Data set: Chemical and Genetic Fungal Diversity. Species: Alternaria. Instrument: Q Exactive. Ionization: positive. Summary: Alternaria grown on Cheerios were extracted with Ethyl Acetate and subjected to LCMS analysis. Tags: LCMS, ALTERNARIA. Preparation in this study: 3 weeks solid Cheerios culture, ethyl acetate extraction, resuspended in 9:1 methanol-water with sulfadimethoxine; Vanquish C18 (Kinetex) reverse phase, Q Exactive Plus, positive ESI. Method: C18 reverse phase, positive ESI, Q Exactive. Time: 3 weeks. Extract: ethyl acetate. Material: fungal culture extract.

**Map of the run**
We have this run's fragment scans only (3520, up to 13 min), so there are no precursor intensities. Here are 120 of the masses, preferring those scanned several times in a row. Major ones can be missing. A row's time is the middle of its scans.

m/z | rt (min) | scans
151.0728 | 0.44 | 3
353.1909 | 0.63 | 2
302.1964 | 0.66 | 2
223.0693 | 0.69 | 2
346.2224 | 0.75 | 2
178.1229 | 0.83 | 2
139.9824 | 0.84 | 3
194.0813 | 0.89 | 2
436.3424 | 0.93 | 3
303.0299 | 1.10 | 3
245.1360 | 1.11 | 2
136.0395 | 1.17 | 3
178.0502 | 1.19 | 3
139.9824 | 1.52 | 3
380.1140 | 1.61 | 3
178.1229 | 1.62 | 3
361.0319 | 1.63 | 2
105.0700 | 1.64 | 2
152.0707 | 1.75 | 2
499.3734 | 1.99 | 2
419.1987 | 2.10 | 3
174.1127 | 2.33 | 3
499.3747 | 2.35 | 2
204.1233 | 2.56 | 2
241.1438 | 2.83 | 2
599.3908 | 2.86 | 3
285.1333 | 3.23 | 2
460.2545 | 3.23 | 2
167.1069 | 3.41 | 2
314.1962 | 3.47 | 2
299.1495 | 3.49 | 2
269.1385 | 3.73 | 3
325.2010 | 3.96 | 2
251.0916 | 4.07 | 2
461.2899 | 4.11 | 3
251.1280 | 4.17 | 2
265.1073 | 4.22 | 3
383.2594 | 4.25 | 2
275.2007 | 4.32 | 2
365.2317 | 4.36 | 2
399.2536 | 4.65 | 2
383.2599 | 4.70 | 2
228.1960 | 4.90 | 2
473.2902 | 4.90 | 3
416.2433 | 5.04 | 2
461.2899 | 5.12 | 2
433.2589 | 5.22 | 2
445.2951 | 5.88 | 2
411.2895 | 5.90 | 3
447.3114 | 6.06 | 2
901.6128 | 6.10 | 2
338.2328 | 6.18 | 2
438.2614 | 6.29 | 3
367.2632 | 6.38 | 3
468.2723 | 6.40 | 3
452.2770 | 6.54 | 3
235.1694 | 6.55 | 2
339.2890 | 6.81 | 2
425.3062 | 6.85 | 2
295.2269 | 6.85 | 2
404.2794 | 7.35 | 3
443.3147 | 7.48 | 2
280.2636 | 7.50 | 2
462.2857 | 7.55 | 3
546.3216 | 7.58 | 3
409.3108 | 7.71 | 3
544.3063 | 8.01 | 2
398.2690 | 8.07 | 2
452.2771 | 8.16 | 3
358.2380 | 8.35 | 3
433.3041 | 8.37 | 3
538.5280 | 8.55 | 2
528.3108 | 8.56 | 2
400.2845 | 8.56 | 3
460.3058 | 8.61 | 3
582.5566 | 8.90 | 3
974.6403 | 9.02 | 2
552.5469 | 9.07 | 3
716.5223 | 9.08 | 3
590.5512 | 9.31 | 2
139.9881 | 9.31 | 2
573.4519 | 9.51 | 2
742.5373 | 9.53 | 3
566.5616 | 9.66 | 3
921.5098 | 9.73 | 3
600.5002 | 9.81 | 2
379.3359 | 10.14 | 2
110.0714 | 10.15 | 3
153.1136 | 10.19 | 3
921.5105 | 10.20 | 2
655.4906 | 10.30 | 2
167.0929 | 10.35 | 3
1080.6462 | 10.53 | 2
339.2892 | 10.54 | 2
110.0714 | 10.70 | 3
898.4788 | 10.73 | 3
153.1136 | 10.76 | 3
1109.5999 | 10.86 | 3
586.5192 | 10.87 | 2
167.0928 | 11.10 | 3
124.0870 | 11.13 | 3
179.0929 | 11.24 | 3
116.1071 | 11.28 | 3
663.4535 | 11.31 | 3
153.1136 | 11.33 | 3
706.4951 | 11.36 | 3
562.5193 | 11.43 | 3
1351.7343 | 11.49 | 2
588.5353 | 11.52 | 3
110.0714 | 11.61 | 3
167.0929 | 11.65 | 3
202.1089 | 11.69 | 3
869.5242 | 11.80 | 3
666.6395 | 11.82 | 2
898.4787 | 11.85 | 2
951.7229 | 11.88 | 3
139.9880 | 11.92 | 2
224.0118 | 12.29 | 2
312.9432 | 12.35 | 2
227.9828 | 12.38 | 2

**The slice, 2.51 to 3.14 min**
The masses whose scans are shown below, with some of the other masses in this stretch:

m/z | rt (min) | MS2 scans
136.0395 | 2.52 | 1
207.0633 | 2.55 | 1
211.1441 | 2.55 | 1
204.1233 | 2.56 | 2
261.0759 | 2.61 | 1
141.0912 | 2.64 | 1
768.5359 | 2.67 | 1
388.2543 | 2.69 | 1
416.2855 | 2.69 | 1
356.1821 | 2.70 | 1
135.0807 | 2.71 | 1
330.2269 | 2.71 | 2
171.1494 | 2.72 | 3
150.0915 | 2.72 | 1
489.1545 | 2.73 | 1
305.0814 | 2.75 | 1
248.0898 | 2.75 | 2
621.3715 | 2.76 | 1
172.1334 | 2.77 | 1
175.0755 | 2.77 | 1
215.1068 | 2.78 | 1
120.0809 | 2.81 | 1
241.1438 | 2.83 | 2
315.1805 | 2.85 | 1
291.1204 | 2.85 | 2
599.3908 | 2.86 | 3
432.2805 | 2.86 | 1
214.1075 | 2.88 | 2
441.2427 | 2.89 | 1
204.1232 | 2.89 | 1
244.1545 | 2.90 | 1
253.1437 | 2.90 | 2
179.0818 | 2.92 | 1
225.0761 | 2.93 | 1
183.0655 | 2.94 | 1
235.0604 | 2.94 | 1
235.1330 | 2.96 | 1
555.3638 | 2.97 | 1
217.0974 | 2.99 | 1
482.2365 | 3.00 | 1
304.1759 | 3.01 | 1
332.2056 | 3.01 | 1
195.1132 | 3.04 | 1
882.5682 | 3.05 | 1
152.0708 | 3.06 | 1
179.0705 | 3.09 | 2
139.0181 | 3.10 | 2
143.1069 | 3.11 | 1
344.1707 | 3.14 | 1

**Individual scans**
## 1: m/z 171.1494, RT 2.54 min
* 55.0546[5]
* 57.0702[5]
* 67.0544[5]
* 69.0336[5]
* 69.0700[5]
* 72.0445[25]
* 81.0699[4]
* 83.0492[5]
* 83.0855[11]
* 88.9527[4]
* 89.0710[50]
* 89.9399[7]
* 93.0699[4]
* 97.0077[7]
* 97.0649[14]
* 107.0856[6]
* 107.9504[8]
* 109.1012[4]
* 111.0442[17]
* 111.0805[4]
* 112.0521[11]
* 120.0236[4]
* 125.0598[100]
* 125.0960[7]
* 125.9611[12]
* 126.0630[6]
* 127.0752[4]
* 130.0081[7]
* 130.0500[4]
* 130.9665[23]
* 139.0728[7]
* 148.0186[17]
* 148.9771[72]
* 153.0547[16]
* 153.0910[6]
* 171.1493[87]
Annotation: Ion formula probably C9H19N2O+. Much of the strong signal is not assigned to this ion.

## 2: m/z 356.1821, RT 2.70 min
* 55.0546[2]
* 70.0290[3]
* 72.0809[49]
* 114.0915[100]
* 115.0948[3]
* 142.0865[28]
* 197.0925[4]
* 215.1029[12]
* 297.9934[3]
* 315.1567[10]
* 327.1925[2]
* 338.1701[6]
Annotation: Ion formula C16H26N3O6+; adduct and structure open.
Peak formulas, by exact mass:
  338.1701 = C16H24N3O5+ loss of H2O
  215.1029 = C9H15N2O4+
  142.0865 = C7H12NO2+
  114.0915 = C6H12NO+
  72.0809 = C4H10N+

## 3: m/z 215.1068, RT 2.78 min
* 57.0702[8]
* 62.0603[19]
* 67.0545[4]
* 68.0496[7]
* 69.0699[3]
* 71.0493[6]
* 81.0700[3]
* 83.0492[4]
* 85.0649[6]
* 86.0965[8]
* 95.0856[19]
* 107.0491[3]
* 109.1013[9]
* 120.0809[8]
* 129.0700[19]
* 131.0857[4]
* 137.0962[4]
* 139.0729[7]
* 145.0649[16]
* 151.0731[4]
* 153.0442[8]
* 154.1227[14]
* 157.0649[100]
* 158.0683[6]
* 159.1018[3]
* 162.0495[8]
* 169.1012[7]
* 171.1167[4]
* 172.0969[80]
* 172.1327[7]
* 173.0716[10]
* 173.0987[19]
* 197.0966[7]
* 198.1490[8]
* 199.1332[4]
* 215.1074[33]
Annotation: Ion formula C14H15O2+; adduct and structure open. Another ion of the same compound would help confirm this.
Peak formulas, by exact mass:
  215.1074 = C14H15O2+ (precursor)
  197.0966 = C14H13O+ loss of H2O
  171.1167 = C13H15+ loss of CO2
  169.1012 = C13H13+ loss of CH2O2
  157.0649 = C11H9O+ loss of C3H6O
  145.0649 = C10H9O+ loss of C4H6O
  131.0857 = C10H11+ loss of C4H4O2
  129.0700 = C10H9+ loss of C4H6O2
  95.0856 = C7H11+
  85.0649 = C5H9O+
  83.0492 = C5H7O+
  71.0493 = C4H7O+
  57.0702 = C4H9+

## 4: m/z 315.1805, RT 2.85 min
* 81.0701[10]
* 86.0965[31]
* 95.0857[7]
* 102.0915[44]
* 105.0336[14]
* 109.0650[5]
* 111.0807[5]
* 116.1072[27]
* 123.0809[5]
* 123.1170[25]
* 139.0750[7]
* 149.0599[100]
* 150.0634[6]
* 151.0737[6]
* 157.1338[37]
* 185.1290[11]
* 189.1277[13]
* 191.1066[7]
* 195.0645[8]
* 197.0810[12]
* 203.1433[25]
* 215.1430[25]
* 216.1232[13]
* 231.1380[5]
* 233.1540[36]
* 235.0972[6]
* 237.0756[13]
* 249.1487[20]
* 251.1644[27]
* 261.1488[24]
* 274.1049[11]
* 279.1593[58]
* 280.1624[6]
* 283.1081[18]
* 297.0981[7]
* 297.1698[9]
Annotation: Neutral losses: 2 H2O to 279.1593, 3 H2O to 261.1488, CH2O2 + H2O to 251.1644. Fragments with one fitting formula: 157.1338 C8H17N2O+, 123.1170 C9H15+, 116.1072 C6H14NO+, 102.0915 C5H12NO+, 95.0857 C7H11+, 86.0965 C5H12N+, 81.0701 C6H9+. Possible markers: 86.0965 (leucine or isoleucine immonium). No confident formula. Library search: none.

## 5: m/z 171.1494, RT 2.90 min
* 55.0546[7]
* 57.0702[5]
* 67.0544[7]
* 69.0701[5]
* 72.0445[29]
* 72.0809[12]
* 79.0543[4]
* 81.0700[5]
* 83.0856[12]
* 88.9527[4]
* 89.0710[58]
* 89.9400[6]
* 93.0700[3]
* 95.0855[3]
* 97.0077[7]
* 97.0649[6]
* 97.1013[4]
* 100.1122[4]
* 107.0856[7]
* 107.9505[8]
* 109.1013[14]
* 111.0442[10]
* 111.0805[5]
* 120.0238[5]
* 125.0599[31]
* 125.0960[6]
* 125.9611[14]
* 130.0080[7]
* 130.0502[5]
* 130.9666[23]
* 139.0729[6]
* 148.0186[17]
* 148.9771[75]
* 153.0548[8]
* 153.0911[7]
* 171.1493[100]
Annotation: Ion formula probably C9H19N2O+.

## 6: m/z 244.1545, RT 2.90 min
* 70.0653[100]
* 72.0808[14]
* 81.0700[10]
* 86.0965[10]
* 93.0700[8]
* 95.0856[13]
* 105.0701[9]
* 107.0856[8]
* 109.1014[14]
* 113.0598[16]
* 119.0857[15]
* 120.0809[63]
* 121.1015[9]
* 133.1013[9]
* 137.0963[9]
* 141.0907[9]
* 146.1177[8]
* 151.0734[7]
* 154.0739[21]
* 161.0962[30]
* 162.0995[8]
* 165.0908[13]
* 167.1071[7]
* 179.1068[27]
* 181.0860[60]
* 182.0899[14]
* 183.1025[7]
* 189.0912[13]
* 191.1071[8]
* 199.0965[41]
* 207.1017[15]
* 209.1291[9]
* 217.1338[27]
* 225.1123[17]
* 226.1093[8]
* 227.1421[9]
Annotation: Ion formula probably C12H22NO4+.
Peak formulas, by exact mass:
  199.0965 = C10H15O4+ loss of C2H7N
  191.1071 = C12H15O2+ loss of 2 H2O + NH3
  183.1025 = C10H15O3+ loss of C2H7NO
  181.0860 = C10H13O3+
  179.1068 = C11H15O2+
  167.1071 = C10H15O2+ loss of C2H7NO2
  165.0908 = C10H13O2+
  161.0962 = C11H13O+
  146.1177 = C7H16NO2+ loss of C5H6O2
  141.0907 = C8H13O2+
  137.0963 = C9H13O+
  133.1013 = C10H13+
  120.0809 = C8H10N+
  119.0857 = C9H11+
  113.0598 = C6H9O2+
  109.1014 = C8H13+
  107.0856 = C8H11+
  105.0701 = C8H9+
  95.0856 = C7H11+
  93.0700 = C7H9+
  86.0965 = C5H12N+
  81.0700 = C6H9+
  72.0808 = C4H10N+
  70.0653 = C4H8N+

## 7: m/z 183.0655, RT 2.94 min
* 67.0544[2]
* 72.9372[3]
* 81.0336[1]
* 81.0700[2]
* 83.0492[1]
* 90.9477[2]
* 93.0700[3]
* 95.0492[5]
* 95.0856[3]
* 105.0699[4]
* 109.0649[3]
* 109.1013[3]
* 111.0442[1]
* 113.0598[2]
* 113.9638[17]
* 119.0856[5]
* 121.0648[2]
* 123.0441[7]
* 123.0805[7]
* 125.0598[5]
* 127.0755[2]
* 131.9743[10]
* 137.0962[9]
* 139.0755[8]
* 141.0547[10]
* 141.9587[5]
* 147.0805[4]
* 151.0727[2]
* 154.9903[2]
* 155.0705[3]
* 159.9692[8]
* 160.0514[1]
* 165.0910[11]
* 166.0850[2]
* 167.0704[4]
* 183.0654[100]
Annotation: C9H11O4+; most likely C9H10O4 as [M+H]+. No structure assigned.

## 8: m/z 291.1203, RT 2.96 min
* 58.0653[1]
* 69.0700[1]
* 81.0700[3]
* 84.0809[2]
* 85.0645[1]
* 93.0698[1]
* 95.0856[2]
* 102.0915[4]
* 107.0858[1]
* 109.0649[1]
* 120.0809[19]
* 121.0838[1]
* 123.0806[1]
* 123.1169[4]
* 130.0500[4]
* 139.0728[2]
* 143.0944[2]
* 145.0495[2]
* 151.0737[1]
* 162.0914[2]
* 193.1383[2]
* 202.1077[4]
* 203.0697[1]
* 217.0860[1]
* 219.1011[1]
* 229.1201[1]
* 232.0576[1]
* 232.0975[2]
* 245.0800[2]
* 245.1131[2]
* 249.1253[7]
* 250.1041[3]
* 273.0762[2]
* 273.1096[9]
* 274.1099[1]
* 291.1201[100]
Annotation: Neutral losses: H2O to 273.1096. Fragments with one fitting formula: 145.0495 C6H9O4+, 130.0500 C5H8NO3+, 123.1169 C9H15+, 123.0806 C8H11O+, 120.0809 C8H10N+, 107.0858 C8H11+, 102.0915 C5H12NO+, 95.0856 C7H11+, 93.0698 C7H9+, 85.0645 C5H9O+, 84.0809 C5H10N+, 81.0700 C6H9+, 69.0700 C5H9+, 58.0653 C3H8N+. Possible markers: 120.0809 (phenylalanine immonium). No confident formula. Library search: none.

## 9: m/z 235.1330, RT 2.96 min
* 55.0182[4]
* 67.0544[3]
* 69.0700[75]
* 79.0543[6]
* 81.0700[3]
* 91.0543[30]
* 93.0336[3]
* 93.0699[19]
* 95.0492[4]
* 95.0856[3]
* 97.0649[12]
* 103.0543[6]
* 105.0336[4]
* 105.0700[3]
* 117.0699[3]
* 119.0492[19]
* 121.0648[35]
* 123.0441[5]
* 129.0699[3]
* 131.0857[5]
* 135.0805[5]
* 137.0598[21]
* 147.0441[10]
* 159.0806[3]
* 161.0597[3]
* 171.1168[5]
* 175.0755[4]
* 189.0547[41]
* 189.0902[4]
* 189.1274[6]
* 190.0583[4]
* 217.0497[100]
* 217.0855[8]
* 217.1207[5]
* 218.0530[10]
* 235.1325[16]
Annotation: C14H19O3+; most likely C14H18O3 as [M+H]+. No structure assigned.
Peak formulas, by exact mass:
  235.1325 = C14H19O3+ (precursor)
  189.1274 = C13H17O+ loss of CH2O2
  171.1168 = C13H15+ loss of CH2O2 + H2O
  147.0441 = C9H7O2+ loss of C5H12O
  137.0598 = C8H9O2+ loss of C6H10O
  135.0805 = C9H11O+
  131.0857 = C10H11+
  123.0441 = C7H7O2+
  121.0648 = C8H9O+
  119.0492 = C8H7O+
  105.0336 = C7H5O+
  103.0543 = C8H7+
  97.0649 = C6H9O+
  93.0699 = C7H9+
  91.0543 = C7H7+
  79.0543 = C6H7+
  69.0700 = C5H9+
Possible structures for C14H18O3 [M+H]+ (probability):
  Stiripentol, CC(C)(C)C(O)C=Cc1ccc2c(c1)OCO2, p=14%
  not listed, p=86%

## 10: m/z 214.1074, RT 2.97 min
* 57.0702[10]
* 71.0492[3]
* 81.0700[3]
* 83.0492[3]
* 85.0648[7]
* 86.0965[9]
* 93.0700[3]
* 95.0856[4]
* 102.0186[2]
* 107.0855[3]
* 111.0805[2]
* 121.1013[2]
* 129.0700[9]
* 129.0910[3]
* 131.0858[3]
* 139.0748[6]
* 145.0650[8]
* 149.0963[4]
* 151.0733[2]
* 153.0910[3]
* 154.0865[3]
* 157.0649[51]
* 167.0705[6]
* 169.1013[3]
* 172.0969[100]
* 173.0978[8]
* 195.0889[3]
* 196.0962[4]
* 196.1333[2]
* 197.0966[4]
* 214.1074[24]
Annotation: C10H16NO4+; most likely C10H15NO4 as [M+H]+. No structure assigned.
Peak formulas, by exact mass:
  214.1074 = C10H16NO4+ (precursor)
  196.0962 = C10H14NO3+ loss of H2O
  172.0969 = C8H14NO3+ loss of C2H2O
  167.0705 = C9H11O3+ loss of CH5NO
  139.0748 = C8H11O2+ loss of C2H5NO2
  86.0965 = C5H12N+
  85.0648 = C5H9O+
  57.0702 = C4H9+

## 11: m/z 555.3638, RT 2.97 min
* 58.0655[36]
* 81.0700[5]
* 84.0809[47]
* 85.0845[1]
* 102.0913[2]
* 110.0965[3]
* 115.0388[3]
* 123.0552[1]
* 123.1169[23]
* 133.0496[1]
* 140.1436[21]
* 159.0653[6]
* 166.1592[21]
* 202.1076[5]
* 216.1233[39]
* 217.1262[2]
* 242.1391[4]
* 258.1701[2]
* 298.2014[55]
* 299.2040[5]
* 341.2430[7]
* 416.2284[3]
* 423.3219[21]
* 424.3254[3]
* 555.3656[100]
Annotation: C29H51N2O8+; most likely C29H50N2O8 as [M+H]+. No structure assigned.
Peak formulas, by exact mass:
  555.3656 = C29H51N2O8+ (precursor)
  423.3219 = C24H43N2O4+
  416.2284 = C20H34NO8+
  341.2430 = C18H33N2O4+
  298.2014 = C16H28NO4+
  258.1701 = C13H24NO4+
  242.1391 = C12H20NO4+
  216.1233 = C10H18NO4+
  202.1076 = C9H16NO4+
  166.1592 = C11H20N+
  159.0653 = C7H11O4+
  140.1436 = C9H18N+
  123.1169 = C9H15+
  115.0388 = C5H7O3+
  110.0965 = C7H12N+
  84.0809 = C5H10N+
  81.0700 = C6H9+
  58.0655 = C3H8N+

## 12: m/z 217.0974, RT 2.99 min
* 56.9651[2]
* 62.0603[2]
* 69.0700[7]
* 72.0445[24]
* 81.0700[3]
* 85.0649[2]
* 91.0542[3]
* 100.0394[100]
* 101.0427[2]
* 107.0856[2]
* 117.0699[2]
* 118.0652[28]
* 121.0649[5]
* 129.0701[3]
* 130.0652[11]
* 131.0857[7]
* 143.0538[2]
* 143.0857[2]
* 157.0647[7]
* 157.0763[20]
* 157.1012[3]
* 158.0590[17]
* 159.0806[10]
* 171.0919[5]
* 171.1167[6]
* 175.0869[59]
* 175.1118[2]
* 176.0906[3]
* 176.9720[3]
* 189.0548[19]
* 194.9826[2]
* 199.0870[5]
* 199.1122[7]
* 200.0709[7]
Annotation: Tentatively N-Acetyl-beta-oxotryptamine, CC(=O)NCC(=O)c1c[nH]c2ccccc12 (C12H12N2O2, [M+H]+).
Peak formulas, by exact mass:
  200.0709 = C12H10NO2+ loss of NH3
  199.0870 = C12H11N2O+ loss of H2O
  175.0869 = C10H11N2O+ loss of C2H2O
  171.0919 = C11H11N2+ loss of CH2O2
  159.0806 = C11H11O+ loss of CH2N2O
  157.0763 = C10H9N2+ loss of C2H4O2
  157.0647 = C11H9O+ loss of CH4N2O
  131.0857 = C10H11+ loss of C2H2N2O2
  130.0652 = C9H8N+ loss of C3H5NO2
  121.0649 = C8H9O+ loss of C4H4N2O
  118.0652 = C8H8N+ loss of C4H5NO2
  100.0394 = C4H6NO2+
  72.0445 = C3H6NO+
  69.0700 = C5H9+
Possible structures for C12H12N2O2 [M+H]+ (probability):
  N-Acetyl-beta-oxotryptamine, CC(=O)NCC(=O)c1c[nH]c2ccccc12, p=68%
  N-[(1S)-1-(1H-indol-3-yl)-2-oxoethyl]acetamide, CC(=O)NC(C=O)c1c[nH]c2ccccc12, p=4%
  not listed, p=28%

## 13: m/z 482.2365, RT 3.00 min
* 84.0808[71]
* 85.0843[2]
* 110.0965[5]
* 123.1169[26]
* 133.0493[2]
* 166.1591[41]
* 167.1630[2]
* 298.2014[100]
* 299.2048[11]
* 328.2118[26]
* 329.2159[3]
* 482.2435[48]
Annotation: C22H37NNaO9+; most likely C22H37NO9 as [M+Na]+. No structure assigned. Another ion of the same compound would help confirm this.
Peak formulas, by exact mass:
  328.2118 = C17H30NO5+
  298.2014 = C16H28NO4+
  166.1591 = C11H20N+
  123.1169 = C9H15+
  110.0965 = C7H12N+
  84.0808 = C5H10N+

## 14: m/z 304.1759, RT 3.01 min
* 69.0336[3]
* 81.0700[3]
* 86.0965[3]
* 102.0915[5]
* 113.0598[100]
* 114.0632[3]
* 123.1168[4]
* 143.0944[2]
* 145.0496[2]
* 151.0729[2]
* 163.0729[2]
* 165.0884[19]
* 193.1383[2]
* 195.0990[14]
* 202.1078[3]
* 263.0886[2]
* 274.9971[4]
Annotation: Tentatively C=C(C)C(=O)OCCOCCOCCOC(=O)C(=C)C (C14H22O6, [M+NH4]+).
Peak formulas, by exact mass:
  123.1168 = C9H15+
  113.0598 = C6H9O2+
Possible structures for C14H22O6 [M+NH4]+ (probability):
  C=C(C)C(=O)OCCOCCOCCOC(=O)C(=C)C, p=57%
  C=C(C)C(=O)OCCOC(C)OCCOC(=O)C(=C)C, p=3%
  not listed, p=40%

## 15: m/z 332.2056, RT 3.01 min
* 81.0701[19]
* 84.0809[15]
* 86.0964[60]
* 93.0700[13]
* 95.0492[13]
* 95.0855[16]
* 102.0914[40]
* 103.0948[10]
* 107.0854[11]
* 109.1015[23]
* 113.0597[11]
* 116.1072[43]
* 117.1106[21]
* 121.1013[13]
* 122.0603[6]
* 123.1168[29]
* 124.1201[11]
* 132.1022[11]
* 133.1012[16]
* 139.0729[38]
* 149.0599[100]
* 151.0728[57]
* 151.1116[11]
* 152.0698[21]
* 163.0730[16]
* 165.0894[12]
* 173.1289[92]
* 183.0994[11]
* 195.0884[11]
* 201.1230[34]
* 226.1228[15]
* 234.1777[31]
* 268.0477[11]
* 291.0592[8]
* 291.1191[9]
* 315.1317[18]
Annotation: Ion formula probably C16H30NO6+. This scan alone may not settle the call.
Peak formulas, by exact mass:
  152.0698 = C8H10NO2+
  151.1116 = C10H15O+
  149.0599 = C9H9O2+
  133.1012 = C10H13+
  123.1168 = C9H15+
  113.0597 = C6H9O2+
  109.1015 = C8H13+
  107.0854 = C8H11+
  95.0855 = C7H11+
  95.0492 = C6H7O+
  93.0700 = C7H9+
  81.0701 = C6H9+

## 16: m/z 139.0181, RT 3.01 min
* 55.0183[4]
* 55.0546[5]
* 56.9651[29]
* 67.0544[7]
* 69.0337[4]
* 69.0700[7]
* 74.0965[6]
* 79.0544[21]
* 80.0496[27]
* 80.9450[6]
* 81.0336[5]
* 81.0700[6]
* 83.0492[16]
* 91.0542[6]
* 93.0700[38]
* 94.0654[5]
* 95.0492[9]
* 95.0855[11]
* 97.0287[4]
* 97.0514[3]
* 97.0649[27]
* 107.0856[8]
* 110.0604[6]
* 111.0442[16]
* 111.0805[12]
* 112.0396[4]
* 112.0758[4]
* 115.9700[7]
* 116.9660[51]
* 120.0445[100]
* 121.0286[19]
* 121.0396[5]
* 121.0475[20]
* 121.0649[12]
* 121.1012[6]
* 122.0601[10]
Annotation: No confident formula. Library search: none.

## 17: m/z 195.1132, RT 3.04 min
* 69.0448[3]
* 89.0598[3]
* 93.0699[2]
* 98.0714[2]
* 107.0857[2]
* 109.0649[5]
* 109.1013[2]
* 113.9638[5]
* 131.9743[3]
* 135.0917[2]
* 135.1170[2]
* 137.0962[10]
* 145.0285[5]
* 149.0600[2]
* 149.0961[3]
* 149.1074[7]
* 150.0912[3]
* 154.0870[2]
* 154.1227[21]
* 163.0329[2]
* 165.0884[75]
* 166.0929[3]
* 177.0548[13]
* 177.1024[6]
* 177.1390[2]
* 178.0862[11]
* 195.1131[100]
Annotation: Ion formula C10H15N2O2+; adduct and structure open. This scan alone may not settle the call.

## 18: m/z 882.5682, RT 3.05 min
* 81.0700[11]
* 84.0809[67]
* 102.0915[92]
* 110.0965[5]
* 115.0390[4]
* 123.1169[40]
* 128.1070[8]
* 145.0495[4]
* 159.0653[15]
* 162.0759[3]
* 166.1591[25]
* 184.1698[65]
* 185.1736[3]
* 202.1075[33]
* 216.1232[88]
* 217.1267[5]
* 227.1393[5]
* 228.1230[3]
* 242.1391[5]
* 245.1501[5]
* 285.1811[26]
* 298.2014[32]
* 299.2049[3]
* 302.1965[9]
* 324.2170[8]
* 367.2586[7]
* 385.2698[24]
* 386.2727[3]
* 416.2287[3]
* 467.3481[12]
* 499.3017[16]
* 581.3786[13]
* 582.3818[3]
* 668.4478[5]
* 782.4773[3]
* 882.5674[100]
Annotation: Fragments with one fitting formula: 166.1591 C11H20N+, 159.0653 C7H11O4+, 128.1070 C7H14NO+, 123.1169 C9H15+, 110.0965 C7H12N+, 102.0915 C5H12NO+, 84.0809 C5H10N+, 81.0700 C6H9+. Possible markers: 84.0809 (lysine or pipecolate immonium). No confident formula. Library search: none.

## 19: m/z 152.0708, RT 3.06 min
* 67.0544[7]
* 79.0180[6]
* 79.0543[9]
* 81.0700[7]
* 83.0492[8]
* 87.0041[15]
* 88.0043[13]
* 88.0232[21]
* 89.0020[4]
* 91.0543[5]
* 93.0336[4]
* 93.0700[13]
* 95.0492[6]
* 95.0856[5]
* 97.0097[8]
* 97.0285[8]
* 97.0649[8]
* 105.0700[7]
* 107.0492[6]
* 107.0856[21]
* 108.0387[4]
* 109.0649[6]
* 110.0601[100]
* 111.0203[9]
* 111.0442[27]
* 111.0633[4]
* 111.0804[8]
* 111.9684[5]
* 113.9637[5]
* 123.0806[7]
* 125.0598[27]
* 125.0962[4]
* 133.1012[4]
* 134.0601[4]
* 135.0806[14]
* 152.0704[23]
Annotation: C8H10NO2+; most likely C8H9NO2 as [M+H]+. No structure assigned.
Peak formulas, by exact mass:
  152.0704 = C8H10NO2+ (precursor)
  134.0601 = C8H8NO+ loss of H2O
  125.0598 = C7H9O2+ loss of HCN
  111.0442 = C6H7O2+ loss of C2H3N
  110.0601 = C6H8NO+ loss of C2H2O
  109.0649 = C7H9O+ loss of HNCO
  107.0492 = C7H7O+ loss of CH3NO
  97.0649 = C6H9O+ loss of C2HNO
  97.0285 = C5H5O2+ loss of C3H5N
  95.0492 = C6H7O+ loss of C2H3NO
  93.0700 = C7H9+ loss of CHNO2
  93.0336 = C6H5O+ loss of C2H5NO
  91.0543 = C7H7+ loss of CH3NO2
  83.0492 = C5H7O+ loss of C3H3NO
  81.0700 = C6H9+ loss of C2HNO2
  79.0543 = C6H7+ loss of C2H3NO2
  79.0180 = C5H3O+ loss of C3H7NO
  67.0544 = C5H7+ loss of C3H3NO2
Possible structures for C8H9NO2 [M+H]+ (probability):
  Acetaminophen, CC(=O)Nc1ccc(O)cc1, p=33%
  2-Acetamidophenol, CC(=O)Nc1ccccc1O, p=14%
  3-Acetamidophenol, CC(=O)Nc1cccc(O)c1, p=8%
  not listed, p=45%

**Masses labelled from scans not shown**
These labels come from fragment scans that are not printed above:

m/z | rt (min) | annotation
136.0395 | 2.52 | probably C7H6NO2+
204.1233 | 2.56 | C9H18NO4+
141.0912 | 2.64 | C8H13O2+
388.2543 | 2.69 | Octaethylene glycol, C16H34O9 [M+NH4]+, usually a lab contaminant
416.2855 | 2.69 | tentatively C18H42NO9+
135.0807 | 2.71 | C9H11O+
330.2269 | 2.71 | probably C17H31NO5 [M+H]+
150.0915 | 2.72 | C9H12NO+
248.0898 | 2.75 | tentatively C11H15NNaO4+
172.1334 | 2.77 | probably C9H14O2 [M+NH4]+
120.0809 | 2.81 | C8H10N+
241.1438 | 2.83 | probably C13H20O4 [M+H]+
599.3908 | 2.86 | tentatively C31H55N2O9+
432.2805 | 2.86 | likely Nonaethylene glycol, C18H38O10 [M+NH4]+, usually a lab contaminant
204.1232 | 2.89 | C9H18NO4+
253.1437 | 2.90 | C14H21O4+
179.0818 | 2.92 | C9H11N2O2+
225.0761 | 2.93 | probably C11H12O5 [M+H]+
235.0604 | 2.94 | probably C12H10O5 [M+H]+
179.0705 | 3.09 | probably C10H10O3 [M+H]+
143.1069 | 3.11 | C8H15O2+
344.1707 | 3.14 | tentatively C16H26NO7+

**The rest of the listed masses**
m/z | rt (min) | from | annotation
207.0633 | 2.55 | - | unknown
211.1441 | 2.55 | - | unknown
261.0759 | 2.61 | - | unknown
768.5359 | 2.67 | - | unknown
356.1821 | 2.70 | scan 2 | C16H26N3O6+
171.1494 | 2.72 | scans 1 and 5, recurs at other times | tentatively C9H19N2O+ (the spectrum may be mixed) (perhaps background, or a peak's tail)
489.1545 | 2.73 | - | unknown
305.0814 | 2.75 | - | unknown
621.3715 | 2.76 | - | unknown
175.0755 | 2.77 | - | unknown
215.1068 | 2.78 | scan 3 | probably C14H15O2+
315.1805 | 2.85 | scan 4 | unknown
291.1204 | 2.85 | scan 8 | unknown
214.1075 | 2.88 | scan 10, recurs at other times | probably C10H15NO4 [M+H]+ (perhaps background, or a peak's tail)
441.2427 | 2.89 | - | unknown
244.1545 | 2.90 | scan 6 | tentatively C12H22NO4+
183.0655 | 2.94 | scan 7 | probably C9H10O4 [M+H]+
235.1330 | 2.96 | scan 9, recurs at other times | probably C14H18O3 [M+H]+ (perhaps background, or a peak's tail)
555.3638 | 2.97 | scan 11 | probably C29H50N2O8 [M+H]+
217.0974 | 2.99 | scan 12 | tentatively N-Acetyl-beta-oxotryptamine, C12H12N2O2 [M+H]+
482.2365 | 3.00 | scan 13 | probably C22H37NO9 [M+Na]+
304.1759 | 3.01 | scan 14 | tentatively C=C(C)C(=O)OCCOCCOCCOC(=O)C(=C)C, C14H22O6 [M+NH4]+, usually a lab contaminant
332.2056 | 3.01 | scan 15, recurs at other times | tentatively C16H30NO6+ (perhaps background, or a peak's tail)
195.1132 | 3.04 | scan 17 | probably C10H15N2O2+
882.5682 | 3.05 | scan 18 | unknown
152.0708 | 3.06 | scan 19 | probably C8H9NO2 [M+H]+
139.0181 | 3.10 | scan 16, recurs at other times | unknown (perhaps background, or a peak's tail)